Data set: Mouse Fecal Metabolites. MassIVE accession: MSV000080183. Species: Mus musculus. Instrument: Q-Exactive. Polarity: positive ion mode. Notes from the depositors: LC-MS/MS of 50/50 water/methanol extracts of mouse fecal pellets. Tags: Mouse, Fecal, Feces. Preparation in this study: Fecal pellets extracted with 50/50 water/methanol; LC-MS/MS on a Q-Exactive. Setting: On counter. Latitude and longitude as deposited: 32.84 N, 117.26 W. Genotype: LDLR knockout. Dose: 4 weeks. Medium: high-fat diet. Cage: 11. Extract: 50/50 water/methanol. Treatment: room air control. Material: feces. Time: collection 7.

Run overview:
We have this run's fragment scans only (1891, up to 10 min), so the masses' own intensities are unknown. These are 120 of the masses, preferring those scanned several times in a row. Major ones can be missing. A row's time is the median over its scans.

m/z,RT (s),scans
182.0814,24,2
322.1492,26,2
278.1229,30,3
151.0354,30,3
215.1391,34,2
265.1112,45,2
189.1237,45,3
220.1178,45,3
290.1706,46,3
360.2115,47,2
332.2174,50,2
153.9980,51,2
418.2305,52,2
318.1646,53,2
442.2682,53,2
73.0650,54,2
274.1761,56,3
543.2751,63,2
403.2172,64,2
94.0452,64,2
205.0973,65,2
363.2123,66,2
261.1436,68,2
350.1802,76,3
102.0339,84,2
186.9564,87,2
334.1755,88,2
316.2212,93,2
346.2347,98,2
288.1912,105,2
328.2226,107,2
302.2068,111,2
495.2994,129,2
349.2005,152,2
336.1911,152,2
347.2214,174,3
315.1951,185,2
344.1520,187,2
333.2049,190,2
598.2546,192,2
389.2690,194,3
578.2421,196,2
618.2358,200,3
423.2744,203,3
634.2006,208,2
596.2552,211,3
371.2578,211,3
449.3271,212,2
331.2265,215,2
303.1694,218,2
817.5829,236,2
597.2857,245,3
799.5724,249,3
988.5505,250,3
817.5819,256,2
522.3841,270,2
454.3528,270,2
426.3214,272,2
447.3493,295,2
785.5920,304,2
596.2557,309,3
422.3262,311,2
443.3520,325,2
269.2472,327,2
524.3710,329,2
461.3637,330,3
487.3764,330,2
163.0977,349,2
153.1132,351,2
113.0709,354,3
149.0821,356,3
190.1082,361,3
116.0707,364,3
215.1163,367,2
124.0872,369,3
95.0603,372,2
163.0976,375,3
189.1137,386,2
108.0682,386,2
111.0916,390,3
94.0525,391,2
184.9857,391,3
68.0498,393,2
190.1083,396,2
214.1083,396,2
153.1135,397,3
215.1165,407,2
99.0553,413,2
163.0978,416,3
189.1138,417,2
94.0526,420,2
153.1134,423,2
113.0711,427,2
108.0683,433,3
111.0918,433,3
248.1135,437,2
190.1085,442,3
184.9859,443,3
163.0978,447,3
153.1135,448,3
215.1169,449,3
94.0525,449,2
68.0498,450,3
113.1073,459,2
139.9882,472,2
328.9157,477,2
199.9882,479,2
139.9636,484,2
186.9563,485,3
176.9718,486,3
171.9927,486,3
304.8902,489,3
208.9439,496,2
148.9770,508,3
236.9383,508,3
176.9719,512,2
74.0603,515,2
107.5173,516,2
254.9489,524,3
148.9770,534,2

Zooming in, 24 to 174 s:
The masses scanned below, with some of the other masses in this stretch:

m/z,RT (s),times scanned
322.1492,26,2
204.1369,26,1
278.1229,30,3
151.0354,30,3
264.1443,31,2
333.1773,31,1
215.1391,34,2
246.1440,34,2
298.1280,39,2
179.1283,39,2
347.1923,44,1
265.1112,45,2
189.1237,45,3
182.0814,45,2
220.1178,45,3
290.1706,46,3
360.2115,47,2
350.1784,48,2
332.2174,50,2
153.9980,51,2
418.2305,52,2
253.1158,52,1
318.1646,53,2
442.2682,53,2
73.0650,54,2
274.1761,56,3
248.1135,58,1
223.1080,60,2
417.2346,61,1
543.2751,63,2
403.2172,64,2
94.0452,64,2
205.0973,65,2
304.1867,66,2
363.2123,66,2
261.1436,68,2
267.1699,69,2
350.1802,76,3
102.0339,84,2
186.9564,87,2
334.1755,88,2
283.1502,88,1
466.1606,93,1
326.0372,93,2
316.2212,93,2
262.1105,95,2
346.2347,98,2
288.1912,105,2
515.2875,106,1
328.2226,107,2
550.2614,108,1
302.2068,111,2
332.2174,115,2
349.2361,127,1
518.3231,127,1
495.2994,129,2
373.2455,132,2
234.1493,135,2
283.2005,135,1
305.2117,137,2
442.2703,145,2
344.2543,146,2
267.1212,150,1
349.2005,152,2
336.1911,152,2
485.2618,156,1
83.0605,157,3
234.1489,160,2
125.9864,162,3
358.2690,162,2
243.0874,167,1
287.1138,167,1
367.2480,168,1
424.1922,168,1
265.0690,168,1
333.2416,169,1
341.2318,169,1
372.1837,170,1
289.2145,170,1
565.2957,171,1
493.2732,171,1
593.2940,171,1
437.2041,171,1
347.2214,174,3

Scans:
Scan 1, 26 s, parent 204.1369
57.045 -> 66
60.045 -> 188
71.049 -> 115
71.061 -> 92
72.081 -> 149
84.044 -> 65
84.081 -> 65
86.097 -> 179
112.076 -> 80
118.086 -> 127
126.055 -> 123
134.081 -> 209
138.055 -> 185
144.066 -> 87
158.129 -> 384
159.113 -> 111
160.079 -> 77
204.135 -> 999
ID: Fragments: 158.129 C7H16N3O+, 134.081 C5H12NO3+, 60.045 C2H6NO+. Ion formula probably C8H18N3O3+.

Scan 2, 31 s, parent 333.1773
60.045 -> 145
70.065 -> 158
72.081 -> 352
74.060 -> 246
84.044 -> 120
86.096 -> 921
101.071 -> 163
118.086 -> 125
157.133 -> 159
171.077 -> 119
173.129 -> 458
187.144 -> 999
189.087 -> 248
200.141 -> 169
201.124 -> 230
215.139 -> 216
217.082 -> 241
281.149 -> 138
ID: Ion C13H25N4O6+, likely [M+H]+ of C13H24N4O6; structure open. A better scan would help confirm this.

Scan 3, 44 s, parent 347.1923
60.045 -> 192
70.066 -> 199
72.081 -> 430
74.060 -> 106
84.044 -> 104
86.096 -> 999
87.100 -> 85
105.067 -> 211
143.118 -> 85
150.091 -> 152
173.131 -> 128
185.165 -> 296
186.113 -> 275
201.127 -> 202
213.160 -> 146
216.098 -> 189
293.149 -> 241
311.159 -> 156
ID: [M+H]+ of C14H26N4O6; a weak lead is Ser-Gln-Ile, CCC(C)C(NC(=O)C(CCC(N)=O)NC(=O)C(N)CO)C(=O)O or something close to it.
Structure candidates for C14H26N4O6 [M+H]+, most likely first:
Ser-Gln-Ile, CCC(C)C(NC(=O)C(CCC(N)=O)NC(=O)C(N)CO)C(=O)O: 0.12
Gln-Ser-Ile, CCC(C)C(NC(=O)C(CO)NC(=O)C(N)CCC(N)=O)C(=O)O: 0.05
Ser-Gln-Leu, CC(C)CC(NC(=O)C(CCC(N)=O)NC(=O)C(N)CO)C(=O)O: 0.04
Gln-Ser-Leu, CC(C)CC(NC(=O)C(CO)NC(=O)C(N)CCC(N)=O)C(=O)O: 0.03
something else: 0.76

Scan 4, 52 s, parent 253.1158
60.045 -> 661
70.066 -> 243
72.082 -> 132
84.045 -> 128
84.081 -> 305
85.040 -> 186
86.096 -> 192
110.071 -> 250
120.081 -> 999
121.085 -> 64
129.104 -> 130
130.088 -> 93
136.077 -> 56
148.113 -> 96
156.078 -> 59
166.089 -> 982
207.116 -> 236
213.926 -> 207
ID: Fragment formulas: 120.081 C8H10N+, 84.081 C5H10N+, 60.045 C2H6NO+. [M+H]+ of C12H16N2O4; probably Ser-phe, NC(CO)C(=O)NC(Cc1ccccc1)C(=O)O or a near isomer.

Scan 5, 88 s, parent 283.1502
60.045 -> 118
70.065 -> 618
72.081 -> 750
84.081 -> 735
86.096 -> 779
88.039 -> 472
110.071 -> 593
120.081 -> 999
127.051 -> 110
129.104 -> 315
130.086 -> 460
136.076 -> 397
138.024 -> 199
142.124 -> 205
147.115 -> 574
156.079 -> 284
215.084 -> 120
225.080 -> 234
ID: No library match. No formula scored well. Fragments with one fitting formula: 88.039 C3H6NO2+, 86.096 C5H12N+, 84.081 C5H10N+, 72.081 C4H10N+, 70.065 C4H8N+. Commonly read as 86.096 (leucine or isoleucine immonium), 84.081 (lysine or pipecolate immonium), 70.065 (proline immonium), though other structures fit.

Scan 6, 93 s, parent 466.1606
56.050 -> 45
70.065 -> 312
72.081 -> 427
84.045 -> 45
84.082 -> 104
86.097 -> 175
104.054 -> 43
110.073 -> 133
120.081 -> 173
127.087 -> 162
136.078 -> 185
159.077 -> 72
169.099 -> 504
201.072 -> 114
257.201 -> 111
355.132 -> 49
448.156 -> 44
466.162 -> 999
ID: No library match. No formula scored well. Fragments with one fitting formula: 120.081 C8H10N+, 86.097 C5H12N+, 84.082 C5H10N+, 72.081 C4H10N+, 70.065 C4H8N+. Commonly read as 120.081 (phenylalanine immonium), 86.097 (leucine or isoleucine immonium), 84.082 (lysine or pipecolate immonium), though other structures fit.

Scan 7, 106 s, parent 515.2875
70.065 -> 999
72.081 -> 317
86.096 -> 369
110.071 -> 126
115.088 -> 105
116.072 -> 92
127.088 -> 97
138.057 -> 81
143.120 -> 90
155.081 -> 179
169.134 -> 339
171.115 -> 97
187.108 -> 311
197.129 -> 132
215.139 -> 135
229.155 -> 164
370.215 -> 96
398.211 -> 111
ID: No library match. No formula scored well. Fragments with one fitting formula: 116.072 C5H10NO2+, 86.096 C5H12N+, 72.081 C4H10N+, 70.065 C4H8N+. Commonly read as 86.096 (leucine or isoleucine immonium), 70.065 (proline immonium), though other structures fit.

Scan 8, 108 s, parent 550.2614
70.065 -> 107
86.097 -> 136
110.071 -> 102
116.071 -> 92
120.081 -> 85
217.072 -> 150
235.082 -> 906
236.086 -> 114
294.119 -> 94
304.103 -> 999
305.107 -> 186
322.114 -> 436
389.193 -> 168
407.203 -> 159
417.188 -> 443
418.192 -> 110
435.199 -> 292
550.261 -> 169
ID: Ion C24H36N7O8+, likely [M+H]+ of C24H35N7O8; structure open. Class: Polypeptides.

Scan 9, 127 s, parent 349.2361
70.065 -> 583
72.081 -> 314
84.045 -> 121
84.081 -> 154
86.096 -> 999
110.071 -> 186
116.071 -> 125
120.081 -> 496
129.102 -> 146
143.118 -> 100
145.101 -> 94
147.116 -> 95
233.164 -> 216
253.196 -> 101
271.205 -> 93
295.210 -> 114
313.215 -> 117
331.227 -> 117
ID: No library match. No formula scored well. Precursor loses H2O to 331.227, 2 H2O to 313.215. Fragments with one fitting formula: 120.081 C8H10N+, 86.096 C5H12N+, 84.081 C5H10N+, 72.081 C4H10N+, 70.065 C4H8N+. Commonly read as 120.081 (phenylalanine immonium), 86.096 (leucine or isoleucine immonium), 84.081 (lysine or pipecolate immonium), though other structures fit.

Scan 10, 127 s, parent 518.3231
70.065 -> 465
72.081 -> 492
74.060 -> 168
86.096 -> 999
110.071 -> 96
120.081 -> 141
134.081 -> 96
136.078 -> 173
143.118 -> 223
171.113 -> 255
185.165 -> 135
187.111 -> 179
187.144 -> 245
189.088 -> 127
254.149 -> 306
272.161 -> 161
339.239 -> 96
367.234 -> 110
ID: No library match. No formula scored well. Fragments with one fitting formula: 120.081 C8H10N+, 86.096 C5H12N+, 74.060 C3H8NO+, 72.081 C4H10N+, 70.065 C4H8N+. Commonly read as 86.096 (leucine or isoleucine immonium), 70.065 (proline immonium), though other structures fit.

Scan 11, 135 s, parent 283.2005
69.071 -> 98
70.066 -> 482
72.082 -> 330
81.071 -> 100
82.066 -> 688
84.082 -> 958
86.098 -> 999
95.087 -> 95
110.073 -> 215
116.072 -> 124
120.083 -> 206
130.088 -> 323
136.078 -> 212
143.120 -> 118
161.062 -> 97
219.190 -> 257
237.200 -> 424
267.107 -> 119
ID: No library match. Candidate ion formulas, none certain: C15H27N2O3+, score 0.32. Fragments with one fitting formula: 86.098 C5H12N+, 84.082 C5H10N+, 82.066 C5H8N+, 72.082 C4H10N+, 70.066 C4H8N+. Commonly read as 86.098 (leucine or isoleucine immonium), 84.082 (lysine or pipecolate immonium), 70.066 (proline immonium), though other structures fit.

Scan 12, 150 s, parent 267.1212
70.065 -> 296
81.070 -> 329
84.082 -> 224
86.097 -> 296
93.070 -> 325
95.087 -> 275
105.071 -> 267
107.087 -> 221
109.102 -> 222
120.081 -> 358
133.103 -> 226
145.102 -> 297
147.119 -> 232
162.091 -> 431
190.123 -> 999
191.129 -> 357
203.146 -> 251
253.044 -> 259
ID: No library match. No formula scored well. Fragments with one fitting formula: 145.102 C11H13+, 120.081 C8H10N+, 93.070 C7H9+, 81.070 C6H9+, 70.065 C4H8N+. Commonly read as 120.081 (phenylalanine immonium), 70.065 (proline immonium), though other structures fit.

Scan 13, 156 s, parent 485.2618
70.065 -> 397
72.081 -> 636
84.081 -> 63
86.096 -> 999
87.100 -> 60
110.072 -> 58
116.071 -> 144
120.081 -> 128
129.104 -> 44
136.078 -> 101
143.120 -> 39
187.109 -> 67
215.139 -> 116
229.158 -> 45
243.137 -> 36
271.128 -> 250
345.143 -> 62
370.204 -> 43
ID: Assigned ions: 86.096 C5H12N+, 72.081 C4H10N+, 70.065 C4H8N+. Ion formula probably C22H37N4O8+.

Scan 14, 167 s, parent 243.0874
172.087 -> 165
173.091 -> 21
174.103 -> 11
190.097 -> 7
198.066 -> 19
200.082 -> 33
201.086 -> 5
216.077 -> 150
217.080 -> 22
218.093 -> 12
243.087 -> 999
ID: C12H10N4O2, seen as [M+H]+. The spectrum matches lumichrome, Cc1cc2nc3[nH]c(=O)[nH]c(=O)c3nc2cc1C (MSI level 2). Compound class: Organoheterocyclic compounds / Pteridines and derivatives.

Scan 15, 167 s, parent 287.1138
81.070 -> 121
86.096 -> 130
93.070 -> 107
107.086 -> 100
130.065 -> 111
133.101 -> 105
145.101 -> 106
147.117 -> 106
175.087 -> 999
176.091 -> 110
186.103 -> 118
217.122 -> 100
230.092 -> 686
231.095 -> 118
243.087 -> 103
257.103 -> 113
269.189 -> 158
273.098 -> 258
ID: Assigned product ions: 273.098 C13H13N4O3+, 230.092 C12H12N3O2+, 175.087 C10H11N2O+. Ion formula probably C14H15N4O3+.

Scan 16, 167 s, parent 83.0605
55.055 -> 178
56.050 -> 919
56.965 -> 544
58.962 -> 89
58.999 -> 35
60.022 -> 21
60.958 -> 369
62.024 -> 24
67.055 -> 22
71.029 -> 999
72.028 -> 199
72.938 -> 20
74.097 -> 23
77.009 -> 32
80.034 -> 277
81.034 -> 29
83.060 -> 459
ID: The ion is C4H7N2+. A better scan would help confirm this. Much of the strong signal is not assigned to this ion.

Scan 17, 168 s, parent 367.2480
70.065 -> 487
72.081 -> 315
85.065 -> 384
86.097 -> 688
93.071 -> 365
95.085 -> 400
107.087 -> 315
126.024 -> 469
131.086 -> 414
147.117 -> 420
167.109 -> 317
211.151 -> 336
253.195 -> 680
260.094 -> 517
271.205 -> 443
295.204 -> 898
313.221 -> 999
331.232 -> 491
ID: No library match. No formula scored well. Fragments with one fitting formula: 147.117 C11H15+, 131.086 C10H11+, 95.085 C7H11+, 86.097 C5H12N+, 70.065 C4H8N+. Commonly read as 86.097 (leucine or isoleucine immonium), 70.065 (proline immonium), though other structures fit.

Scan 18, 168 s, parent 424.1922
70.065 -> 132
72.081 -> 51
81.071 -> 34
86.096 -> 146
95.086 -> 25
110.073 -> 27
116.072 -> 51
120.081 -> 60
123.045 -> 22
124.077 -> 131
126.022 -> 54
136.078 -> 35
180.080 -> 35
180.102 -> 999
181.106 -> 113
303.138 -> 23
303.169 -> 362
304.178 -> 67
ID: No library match. No formula scored well. Fragments with one fitting formula: 120.081 C8H10N+, 86.096 C5H12N+, 72.081 C4H10N+, 70.065 C4H8N+.

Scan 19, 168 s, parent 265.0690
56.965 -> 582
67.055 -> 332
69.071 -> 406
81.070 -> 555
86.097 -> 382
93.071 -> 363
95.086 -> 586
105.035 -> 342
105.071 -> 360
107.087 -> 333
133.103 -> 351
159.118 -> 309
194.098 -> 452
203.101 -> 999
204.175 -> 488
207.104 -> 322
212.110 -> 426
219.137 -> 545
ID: Appears at about the same time as scan 14, and the two masses fit one molecule, C12H10N4O2, as [M+H]+ there and [M+Na]+ here. Going by this scan only: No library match. No formula scored well. Fragments with one fitting formula: 95.086 C7H11+, 93.071 C7H9+, 86.097 C5H12N+, 81.070 C6H9+, 69.071 C5H9+. Commonly read as 86.097 (leucine or isoleucine immonium), though other structures fit.

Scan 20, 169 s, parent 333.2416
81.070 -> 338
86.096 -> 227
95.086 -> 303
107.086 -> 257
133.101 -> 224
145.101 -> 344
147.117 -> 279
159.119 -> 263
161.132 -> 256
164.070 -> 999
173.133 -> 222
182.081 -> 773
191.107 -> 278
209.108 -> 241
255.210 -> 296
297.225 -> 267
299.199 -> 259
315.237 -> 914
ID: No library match. No formula scored well. Fragments with one fitting formula: 147.117 C11H15+, 145.101 C11H13+, 107.086 C8H11+, 95.086 C7H11+, 81.070 C6H9+.

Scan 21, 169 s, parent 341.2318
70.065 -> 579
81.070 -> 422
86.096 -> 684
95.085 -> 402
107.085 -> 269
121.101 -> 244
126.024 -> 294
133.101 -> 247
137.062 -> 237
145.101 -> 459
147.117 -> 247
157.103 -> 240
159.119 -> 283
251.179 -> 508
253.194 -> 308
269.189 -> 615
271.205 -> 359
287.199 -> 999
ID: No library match. No formula scored well. Precursor loses 3 H2O to 287.199. Fragments with one fitting formula: 145.101 C11H13+, 95.085 C7H11+, 86.096 C5H12N+, 81.070 C6H9+, 70.065 C4H8N+. Commonly read as 86.096 (leucine or isoleucine immonium), 70.065 (proline immonium), though other structures fit.

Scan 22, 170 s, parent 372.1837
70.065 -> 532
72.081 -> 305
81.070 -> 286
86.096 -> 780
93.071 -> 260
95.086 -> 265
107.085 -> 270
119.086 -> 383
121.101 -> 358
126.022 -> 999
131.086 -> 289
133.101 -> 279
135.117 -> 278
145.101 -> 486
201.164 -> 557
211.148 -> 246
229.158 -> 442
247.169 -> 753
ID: A weak lead: FA 16:4;O amide of taurine, C18H29NO5S, [M+H]+.

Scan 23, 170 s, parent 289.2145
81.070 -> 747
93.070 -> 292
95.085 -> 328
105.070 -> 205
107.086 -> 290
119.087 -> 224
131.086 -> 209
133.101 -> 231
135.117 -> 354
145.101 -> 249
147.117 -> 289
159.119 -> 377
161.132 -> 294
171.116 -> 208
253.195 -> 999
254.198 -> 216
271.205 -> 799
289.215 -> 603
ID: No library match. No formula scored well. Precursor loses H2O to 271.205, 2 H2O to 253.195. Fragments with one fitting formula: 161.132 C12H17+, 135.117 C10H15+, 95.085 C7H11+, 93.070 C7H9+, 81.070 C6H9+.

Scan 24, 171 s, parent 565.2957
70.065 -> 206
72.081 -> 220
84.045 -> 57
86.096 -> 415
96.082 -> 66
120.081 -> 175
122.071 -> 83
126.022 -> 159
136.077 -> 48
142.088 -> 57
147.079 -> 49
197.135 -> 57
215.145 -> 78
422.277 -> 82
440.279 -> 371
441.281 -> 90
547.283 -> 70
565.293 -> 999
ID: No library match. No formula scored well. Precursor loses H2O to 547.283. Fragments with one fitting formula: 120.081 C8H10N+, 96.082 C6H10N+, 86.096 C5H12N+, 72.081 C4H10N+, 70.065 C4H8N+. Commonly read as 120.081 (phenylalanine immonium), 86.096 (leucine or isoleucine immonium), 70.065 (proline immonium), though other structures fit.

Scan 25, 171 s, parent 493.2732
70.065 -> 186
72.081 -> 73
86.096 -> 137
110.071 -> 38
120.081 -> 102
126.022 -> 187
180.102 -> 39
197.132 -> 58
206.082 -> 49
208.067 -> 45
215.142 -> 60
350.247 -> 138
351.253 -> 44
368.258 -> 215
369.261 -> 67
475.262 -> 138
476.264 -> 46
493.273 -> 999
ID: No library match. Candidate ion formulas, none certain: C26H41N2O5S+, score 0.60. Precursor loses H2O to 475.262. Fragments with one fitting formula: 120.081 C8H10N+, 86.096 C5H12N+, 72.081 C4H10N+, 70.065 C4H8N+. Commonly read as 120.081 (phenylalanine immonium), 86.096 (leucine or isoleucine immonium), 70.065 (proline immonium), though other structures fit.

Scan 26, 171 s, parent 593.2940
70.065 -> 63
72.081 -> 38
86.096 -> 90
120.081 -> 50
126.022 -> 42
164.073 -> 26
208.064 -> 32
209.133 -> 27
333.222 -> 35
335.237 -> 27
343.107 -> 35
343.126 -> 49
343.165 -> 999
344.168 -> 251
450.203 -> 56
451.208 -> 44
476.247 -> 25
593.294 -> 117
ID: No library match. No formula scored well. Fragments with one fitting formula: 86.096 C5H12N+, 70.065 C4H8N+.

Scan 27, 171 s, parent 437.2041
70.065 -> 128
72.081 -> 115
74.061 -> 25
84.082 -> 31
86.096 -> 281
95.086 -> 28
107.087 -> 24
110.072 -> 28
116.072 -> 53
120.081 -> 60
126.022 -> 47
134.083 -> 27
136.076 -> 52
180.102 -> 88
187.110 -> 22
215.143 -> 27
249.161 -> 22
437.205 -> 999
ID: Ion C23H30N2NaO5+, likely [M+Na]+ of C23H30N2O5; structure open. Class: Phenols. Another ion of the same compound would help confirm this.

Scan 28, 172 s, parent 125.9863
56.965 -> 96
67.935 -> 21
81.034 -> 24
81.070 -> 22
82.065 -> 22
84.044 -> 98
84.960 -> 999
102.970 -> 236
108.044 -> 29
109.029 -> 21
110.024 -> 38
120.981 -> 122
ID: Probably not a sample metabolite as such: calcium adduct ion, CaC3H4NO2+.

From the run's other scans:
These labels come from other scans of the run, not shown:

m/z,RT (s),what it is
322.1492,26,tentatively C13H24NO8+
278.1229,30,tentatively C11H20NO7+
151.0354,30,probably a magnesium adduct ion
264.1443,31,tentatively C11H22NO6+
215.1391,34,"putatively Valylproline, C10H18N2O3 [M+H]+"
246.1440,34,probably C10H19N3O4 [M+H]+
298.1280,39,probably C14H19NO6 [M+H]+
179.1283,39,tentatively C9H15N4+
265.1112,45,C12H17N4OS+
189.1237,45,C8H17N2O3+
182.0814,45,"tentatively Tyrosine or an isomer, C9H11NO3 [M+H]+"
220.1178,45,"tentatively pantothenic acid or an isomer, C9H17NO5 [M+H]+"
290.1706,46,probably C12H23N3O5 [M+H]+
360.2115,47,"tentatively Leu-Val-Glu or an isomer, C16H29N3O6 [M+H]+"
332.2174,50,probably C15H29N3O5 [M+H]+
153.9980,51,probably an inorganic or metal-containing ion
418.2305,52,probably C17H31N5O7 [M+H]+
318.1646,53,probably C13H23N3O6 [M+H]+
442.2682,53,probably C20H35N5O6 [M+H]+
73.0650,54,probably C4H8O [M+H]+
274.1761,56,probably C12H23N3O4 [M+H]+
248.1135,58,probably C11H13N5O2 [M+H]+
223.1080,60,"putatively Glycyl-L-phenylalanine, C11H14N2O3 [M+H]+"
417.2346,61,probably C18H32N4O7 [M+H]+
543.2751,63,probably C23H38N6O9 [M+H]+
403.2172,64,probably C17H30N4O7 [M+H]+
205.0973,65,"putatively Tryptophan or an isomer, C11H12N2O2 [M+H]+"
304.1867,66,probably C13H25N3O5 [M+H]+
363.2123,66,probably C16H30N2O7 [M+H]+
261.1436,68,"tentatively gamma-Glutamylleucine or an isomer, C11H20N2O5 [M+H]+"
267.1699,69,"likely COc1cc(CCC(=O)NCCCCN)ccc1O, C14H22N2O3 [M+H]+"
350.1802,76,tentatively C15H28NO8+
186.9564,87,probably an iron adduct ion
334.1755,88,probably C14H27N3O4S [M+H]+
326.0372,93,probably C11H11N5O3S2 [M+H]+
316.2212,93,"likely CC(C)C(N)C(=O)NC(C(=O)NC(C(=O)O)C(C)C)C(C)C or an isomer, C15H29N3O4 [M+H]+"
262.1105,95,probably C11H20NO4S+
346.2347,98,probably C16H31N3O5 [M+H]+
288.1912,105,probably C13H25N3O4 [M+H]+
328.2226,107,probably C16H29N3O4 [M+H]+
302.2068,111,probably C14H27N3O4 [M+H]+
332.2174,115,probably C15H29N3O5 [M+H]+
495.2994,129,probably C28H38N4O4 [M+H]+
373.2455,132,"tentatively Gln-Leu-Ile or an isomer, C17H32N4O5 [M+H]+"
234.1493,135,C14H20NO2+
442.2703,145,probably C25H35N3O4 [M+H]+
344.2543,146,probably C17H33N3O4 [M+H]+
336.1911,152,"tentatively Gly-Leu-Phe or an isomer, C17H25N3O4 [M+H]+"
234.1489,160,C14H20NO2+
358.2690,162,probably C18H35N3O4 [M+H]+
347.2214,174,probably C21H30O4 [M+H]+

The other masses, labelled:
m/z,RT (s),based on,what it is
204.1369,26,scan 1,tentatively C8H18N3O3+
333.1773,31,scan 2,probably C13H24N4O6 [M+H]+
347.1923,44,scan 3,"tentatively Ser-Gln-Ile or an isomer, C14H26N4O6 [M+H]+"
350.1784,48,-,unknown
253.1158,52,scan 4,"likely Ser-phe or an isomer, C12H16N2O4 [M+H]+"
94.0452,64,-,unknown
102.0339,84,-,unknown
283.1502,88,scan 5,unknown
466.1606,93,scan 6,unknown
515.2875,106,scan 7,unknown
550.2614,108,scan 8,probably C24H35N7O8 [M+H]+
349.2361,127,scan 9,unknown
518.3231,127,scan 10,unknown
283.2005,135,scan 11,unknown
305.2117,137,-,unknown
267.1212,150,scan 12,unknown
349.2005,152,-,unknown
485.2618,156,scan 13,tentatively C22H37N4O8+
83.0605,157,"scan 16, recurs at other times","probably C4H7N2+ (the spectrum may be mixed) (perhaps background, or a peak's tail)"
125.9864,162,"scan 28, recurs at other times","probably a calcium adduct ion (perhaps background, or a peak's tail)"
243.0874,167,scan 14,"putatively lumichrome, C12H10N4O2 [M+H]+"
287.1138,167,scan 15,tentatively C14H15N4O3+
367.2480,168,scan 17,unknown
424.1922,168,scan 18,unknown
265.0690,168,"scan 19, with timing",probably [M+Na]+ of the molecule that gives 243.0874 (putatively lumichrome)
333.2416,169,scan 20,unknown
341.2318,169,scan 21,unknown
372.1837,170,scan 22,"tentatively FA 16:4;O amide of taurine, C18H29NO5S [M+H]+"
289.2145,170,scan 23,unknown
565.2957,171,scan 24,unknown
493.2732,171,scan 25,unknown
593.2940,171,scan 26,unknown
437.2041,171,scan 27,probably C23H30N2O5 [M+Na]+

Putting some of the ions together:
- At 167 s, 2 masses probably come from one molecule, putatively lumichrome (C12H10N4O2): 243.0874 [M+H]+ and 265.0690 [M+Na]+.